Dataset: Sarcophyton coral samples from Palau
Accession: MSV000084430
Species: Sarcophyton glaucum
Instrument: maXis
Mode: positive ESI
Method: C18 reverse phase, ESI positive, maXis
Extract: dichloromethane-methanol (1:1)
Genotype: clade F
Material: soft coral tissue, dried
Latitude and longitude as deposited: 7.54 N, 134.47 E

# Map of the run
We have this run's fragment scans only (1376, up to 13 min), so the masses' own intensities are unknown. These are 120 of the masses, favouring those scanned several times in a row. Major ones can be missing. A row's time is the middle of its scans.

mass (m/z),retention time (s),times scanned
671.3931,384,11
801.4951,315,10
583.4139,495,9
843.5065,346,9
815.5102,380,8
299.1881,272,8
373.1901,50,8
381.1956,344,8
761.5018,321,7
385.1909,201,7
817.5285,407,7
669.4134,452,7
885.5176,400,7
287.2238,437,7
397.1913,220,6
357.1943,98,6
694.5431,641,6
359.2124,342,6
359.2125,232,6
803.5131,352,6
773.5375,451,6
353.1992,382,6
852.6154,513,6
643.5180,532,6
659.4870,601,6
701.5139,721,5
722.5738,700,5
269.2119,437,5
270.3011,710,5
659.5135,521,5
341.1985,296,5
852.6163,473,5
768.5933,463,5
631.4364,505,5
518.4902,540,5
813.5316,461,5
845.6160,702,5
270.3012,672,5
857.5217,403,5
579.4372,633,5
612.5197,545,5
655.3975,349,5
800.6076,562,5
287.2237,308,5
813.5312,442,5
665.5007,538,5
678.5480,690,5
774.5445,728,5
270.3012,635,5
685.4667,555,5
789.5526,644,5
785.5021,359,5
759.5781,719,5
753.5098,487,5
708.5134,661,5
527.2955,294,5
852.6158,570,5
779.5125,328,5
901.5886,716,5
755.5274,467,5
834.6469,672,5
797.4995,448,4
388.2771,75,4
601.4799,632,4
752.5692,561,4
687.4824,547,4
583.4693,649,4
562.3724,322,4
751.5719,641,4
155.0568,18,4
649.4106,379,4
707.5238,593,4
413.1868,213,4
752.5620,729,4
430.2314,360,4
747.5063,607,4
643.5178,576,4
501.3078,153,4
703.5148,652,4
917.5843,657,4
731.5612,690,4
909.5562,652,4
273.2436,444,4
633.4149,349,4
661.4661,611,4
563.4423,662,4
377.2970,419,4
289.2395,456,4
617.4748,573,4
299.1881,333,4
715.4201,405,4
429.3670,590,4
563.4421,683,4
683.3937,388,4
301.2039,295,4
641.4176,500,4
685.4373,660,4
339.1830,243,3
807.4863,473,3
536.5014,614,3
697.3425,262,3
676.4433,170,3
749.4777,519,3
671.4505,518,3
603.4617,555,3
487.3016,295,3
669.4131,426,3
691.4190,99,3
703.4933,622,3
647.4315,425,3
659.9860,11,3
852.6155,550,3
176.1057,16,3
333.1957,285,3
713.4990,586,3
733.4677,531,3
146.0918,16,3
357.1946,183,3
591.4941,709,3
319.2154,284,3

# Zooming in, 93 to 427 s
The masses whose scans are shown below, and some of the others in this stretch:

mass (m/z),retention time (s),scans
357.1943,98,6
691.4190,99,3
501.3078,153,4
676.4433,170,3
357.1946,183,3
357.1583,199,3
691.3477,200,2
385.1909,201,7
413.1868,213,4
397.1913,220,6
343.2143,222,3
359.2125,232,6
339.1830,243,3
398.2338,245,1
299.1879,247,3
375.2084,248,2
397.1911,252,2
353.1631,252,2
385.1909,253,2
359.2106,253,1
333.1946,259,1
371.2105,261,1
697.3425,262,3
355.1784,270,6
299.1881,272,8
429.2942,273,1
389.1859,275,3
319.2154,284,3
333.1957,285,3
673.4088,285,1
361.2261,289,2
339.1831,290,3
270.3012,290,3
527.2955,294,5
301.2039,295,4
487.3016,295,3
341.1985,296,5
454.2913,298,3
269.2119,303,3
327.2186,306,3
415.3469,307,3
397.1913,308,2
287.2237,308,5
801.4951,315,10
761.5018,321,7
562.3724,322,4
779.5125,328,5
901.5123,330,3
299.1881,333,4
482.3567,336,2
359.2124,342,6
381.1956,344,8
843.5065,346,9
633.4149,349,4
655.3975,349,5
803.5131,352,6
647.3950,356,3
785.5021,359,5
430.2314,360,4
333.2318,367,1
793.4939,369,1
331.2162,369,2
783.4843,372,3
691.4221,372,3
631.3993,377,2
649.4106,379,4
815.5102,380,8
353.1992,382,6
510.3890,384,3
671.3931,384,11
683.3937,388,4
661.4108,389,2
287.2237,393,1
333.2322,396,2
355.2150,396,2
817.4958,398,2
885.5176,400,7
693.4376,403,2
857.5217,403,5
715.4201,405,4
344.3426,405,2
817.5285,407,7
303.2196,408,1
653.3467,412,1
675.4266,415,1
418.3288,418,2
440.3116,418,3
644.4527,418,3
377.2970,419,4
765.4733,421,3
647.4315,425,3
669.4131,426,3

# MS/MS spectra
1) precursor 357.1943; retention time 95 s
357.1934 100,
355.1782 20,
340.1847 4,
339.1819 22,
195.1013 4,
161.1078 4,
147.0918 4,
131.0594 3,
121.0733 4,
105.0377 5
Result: Precursor ion composition C17H30N2O4P+; no structure assigned.
Peaks:
- m/z 147.0918 C9H11N2+
- m/z 161.1078 C10H13N2+
- m/z 339.1819 C17H28N2O3P+ (H2O lost)
- m/z 357.1934 C17H30N2O4P+ precursor

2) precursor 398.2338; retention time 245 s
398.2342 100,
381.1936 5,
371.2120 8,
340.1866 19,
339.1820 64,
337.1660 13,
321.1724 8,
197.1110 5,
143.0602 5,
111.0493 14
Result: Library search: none. Formula: undetermined. Small ions: 143.0602 C9H7N2+.

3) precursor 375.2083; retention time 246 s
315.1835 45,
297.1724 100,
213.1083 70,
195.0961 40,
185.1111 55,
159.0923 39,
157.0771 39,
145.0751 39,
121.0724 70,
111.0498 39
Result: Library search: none. Formula: undetermined.

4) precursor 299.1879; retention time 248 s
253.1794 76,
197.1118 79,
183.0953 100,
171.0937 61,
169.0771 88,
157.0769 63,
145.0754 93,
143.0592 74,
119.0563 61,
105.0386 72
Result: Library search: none. Formula: undetermined. Small ions: 145.0754 C9H9N2+.

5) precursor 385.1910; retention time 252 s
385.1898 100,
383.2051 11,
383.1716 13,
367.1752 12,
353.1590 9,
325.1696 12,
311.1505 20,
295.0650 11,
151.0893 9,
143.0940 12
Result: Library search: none. Formula: undetermined. Mass differences fit C2H4O2 to 325.1696.

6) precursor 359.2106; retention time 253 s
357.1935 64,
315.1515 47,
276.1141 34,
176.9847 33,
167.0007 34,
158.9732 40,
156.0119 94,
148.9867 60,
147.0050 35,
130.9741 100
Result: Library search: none. Formula: undetermined.

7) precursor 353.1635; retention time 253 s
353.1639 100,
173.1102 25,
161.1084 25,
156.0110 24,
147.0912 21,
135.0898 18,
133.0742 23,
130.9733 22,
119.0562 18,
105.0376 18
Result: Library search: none. Formula: undetermined. Small ions: 147.0912 C9H11N2+.

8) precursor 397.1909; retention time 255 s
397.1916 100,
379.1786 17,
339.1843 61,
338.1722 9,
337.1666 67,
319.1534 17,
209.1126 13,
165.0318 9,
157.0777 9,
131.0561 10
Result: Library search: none. Formula: undetermined. Mass differences fit H2O to 379.1786.

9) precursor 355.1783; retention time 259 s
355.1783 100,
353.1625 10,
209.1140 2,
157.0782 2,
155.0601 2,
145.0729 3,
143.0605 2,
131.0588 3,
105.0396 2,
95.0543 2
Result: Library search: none. Tentative formulas, best first: C17H28N2O4P+, score 0.10. Small ions: 143.0605 C9H7N2+.

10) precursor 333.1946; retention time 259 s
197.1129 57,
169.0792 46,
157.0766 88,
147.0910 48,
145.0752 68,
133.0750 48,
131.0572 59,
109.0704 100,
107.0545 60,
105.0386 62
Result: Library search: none. Formula: undetermined. Small ions: 157.0766 C10H9N2+.

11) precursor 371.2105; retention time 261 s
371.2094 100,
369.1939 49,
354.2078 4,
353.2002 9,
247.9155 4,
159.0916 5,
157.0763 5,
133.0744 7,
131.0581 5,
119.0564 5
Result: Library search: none. Tentative formulas, best first: C18H32N2O4P+, score 0.57. The first would be C18H31N2O4P as [M+H]+. If C18H32N2O4P+: assigned ions: 353.2002 C18H30N2O3P+, 159.0916 C10H11N2+, 157.0763 C10H9N2+. Mass differences fit H2O to 353.2002.

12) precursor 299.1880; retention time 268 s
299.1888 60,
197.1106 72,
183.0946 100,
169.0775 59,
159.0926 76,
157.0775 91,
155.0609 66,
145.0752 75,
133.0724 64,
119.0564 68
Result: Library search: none. Formula: undetermined. Small ions: 155.0609 C10H7N2+.

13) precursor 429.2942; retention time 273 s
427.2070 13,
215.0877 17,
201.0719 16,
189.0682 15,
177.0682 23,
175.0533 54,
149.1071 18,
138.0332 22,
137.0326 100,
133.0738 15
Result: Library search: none. Formula: undetermined. Small ions: 149.1071 C9H13N2+.

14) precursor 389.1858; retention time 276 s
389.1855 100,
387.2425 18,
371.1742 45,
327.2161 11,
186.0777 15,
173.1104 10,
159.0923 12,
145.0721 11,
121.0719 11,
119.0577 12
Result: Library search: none. Formula: undetermined. Mass differences fit H2O to 371.1742. Small ions: 159.0923 C10H11N2+. Often a marker: 159.0923 (tryptophan immonium); isomers are possible.

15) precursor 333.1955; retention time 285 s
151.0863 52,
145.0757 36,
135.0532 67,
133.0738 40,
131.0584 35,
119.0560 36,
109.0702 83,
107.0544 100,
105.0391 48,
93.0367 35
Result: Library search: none. Formula: undetermined. Small ions: 151.0863 C8H11N2O+, 145.0757 C9H9N2+.

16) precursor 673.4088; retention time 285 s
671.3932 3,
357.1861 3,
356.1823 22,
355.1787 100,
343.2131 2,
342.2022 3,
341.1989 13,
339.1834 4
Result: Best ion formula, uncertain: C40H58NaO7+. Another ion of the same compound would help confirm this. Much of the strong signal is not assigned to this ion.

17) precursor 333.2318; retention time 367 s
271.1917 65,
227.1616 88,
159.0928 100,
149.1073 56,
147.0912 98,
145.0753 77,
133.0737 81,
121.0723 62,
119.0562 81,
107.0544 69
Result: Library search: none. Formula: undetermined. Small ions: 149.1073 C9H13N2+, 147.0912 C9H11N2+.

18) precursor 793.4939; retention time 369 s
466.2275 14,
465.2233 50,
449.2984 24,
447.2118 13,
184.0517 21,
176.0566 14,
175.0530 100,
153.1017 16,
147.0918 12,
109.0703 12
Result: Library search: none. Formula: undetermined. Small ions: 147.0918 C9H11N2+.

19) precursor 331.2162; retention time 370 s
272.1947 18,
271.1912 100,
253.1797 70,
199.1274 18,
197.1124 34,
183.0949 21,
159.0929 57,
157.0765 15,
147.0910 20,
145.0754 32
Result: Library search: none. Formula: undetermined. Small ions: 157.0765 C10H9N2+, 147.0910 C9H11N2+.

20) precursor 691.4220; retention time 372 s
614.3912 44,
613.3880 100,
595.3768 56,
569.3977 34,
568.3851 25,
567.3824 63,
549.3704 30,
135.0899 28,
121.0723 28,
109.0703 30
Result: Best ion formula, uncertain: C42H59O8+. This scan alone may not settle the call.

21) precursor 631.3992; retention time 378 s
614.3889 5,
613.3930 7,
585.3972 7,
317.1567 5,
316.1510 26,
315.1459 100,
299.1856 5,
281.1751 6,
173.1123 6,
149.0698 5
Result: Best ion formula, uncertain: C40H55O6+. Another ion of the same compound would help confirm this. Much of the strong signal is not assigned to this ion.

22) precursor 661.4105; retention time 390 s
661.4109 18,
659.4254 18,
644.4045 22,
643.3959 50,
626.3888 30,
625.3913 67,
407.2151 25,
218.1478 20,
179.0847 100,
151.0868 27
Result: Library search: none. Formula: undetermined. Small ions: 151.0868 C8H11N2O+.

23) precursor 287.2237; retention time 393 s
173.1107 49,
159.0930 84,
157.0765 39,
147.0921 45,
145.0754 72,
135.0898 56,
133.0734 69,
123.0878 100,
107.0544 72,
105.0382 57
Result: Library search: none. Formula: undetermined. Small ions: 157.0765 C10H9N2+, 147.0921 C9H11N2+, 145.0754 C9H9N2+.

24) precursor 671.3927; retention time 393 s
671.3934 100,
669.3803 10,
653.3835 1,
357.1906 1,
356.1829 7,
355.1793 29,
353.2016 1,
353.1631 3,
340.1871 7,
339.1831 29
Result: Best ion formula, uncertain: C40H56NaO7+. Another ion of the same compound would help confirm this.

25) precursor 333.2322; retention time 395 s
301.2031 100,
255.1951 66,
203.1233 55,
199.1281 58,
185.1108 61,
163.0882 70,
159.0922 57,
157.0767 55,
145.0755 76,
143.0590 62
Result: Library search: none. Formula: undetermined. Small ions: 159.0922 C10H11N2+, 145.0755 C9H9N2+. Often a marker: 159.0922 (tryptophan immonium); isomers are possible.

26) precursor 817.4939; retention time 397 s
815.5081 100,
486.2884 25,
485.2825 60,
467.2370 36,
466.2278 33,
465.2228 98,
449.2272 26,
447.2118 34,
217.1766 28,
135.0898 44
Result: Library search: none. Formula: undetermined.

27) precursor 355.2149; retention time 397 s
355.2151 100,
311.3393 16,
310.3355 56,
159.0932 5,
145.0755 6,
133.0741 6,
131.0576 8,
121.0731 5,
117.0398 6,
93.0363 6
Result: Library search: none. Formula: undetermined. Small ions: 145.0755 C9H9N2+.

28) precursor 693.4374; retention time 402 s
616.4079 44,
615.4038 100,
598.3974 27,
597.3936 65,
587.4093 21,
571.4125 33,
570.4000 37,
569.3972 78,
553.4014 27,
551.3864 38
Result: Best ion formula, uncertain: C42H61O8+. (p = 0.59).
Possible structures for C42H60O8 [M+H]+ (probability):
- 0.22 CC(=O)OC1CC(C)=CCCC(C)CC(=O)CC23C(=O)OC(C1C(C)C)C2CC(C)=C1CCC2=CCCC(C)(OC2=O)C(O)CCC(C)=CC13
- 0.78 something else
Peaks:
- m/z 551.3864 C39H51O2+
- m/z 569.3972 C39H53O3+
- m/z 571.4125 C39H55O3+
- m/z 587.4093 C39H55O4+
- m/z 597.3936 C40H53O4+
- m/z 615.4038 C40H55O5+ (C2H6O3 lost)

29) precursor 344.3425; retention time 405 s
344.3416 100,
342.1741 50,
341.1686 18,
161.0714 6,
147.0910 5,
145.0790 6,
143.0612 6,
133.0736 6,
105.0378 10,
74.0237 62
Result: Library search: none. Formula: undetermined. Small ions: 74.0237 C2H4NO2+.

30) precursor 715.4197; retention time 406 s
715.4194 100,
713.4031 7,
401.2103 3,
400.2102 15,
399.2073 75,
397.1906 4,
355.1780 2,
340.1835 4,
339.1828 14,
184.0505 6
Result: Best ion formula, uncertain: C42H60NaO8+. Another ion of the same compound would help confirm this.

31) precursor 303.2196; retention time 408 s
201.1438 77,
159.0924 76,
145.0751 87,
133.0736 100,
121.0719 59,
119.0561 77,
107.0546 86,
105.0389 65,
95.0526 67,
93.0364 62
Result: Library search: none. Formula: undetermined.

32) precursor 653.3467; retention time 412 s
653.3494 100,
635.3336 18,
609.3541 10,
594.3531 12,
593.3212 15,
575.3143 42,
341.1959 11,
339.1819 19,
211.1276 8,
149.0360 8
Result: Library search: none. Formula: undetermined. Mass differences fit H2O to 635.3336, CO2 to 609.3541.

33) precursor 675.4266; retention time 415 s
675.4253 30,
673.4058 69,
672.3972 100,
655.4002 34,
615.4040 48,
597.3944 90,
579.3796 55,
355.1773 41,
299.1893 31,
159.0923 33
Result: Best ion formula, uncertain: C42H59O7+. This scan alone may not settle the call.

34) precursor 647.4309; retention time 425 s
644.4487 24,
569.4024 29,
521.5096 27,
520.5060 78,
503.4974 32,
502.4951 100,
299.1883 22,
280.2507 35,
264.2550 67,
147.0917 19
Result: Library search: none. Formula: undetermined. Small ions: 147.0917 C9H11N2+.

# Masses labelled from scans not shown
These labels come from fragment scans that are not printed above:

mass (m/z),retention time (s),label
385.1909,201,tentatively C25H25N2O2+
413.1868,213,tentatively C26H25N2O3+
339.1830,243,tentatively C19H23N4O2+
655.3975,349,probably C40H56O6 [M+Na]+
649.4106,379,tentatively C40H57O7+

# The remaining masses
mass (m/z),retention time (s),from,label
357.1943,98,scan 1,C17H30N2O4P+
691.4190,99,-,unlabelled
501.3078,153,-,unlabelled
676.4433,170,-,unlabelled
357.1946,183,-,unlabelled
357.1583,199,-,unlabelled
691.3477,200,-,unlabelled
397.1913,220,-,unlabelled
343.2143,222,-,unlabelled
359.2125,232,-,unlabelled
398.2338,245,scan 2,unlabelled
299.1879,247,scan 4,unlabelled
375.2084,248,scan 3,unlabelled
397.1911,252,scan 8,unlabelled
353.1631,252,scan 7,unlabelled
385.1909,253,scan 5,unlabelled
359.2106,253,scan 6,unlabelled
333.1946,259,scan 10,unlabelled
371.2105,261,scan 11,unlabelled
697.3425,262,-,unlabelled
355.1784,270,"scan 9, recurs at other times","unlabelled (perhaps background, or a peak's tail)"
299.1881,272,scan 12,unlabelled
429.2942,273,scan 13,unlabelled
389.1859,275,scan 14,unlabelled
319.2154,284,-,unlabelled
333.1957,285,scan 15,unlabelled
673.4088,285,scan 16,tentatively C40H58NaO7+ (the spectrum may be mixed)
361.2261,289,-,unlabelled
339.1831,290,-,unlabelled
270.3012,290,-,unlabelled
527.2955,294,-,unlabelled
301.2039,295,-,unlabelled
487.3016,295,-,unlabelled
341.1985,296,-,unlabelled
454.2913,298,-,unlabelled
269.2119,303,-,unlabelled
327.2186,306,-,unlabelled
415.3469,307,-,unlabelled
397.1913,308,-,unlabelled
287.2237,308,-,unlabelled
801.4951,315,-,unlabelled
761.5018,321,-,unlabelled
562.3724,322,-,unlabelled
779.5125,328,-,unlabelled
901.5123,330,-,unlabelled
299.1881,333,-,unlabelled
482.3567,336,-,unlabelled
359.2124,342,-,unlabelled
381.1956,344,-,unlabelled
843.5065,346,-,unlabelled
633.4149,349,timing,probably [M+H]+ of the molecule that gives 655.3975 (C40H56O6)
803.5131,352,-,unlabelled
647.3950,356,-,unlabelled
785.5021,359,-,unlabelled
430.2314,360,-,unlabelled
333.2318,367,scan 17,unlabelled
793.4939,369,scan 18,unlabelled
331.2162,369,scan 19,unlabelled
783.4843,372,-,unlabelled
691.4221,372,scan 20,tentatively C42H59O8+
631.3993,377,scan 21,tentatively C40H55O6+ (the spectrum may be mixed)
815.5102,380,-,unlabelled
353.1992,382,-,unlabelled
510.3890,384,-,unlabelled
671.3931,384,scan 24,tentatively C40H56NaO7+
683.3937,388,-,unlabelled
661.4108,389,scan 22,unlabelled
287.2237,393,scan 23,unlabelled
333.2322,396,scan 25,unlabelled
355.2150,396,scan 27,unlabelled
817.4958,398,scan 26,unlabelled
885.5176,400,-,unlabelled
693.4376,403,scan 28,tentatively C42H61O8+
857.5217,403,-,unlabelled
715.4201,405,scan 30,tentatively C42H60NaO8+
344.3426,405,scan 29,unlabelled
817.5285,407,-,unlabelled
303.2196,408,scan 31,unlabelled
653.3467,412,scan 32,unlabelled
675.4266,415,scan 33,tentatively C42H59O7+
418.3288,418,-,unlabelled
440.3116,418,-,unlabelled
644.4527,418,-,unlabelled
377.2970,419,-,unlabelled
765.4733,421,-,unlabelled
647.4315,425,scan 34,unlabelled
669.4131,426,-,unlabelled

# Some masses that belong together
- At 349 s, 2 masses probably come from one molecule, C40H56O6: 655.3975 [M+Na]+ and 633.4149 [M+H]+.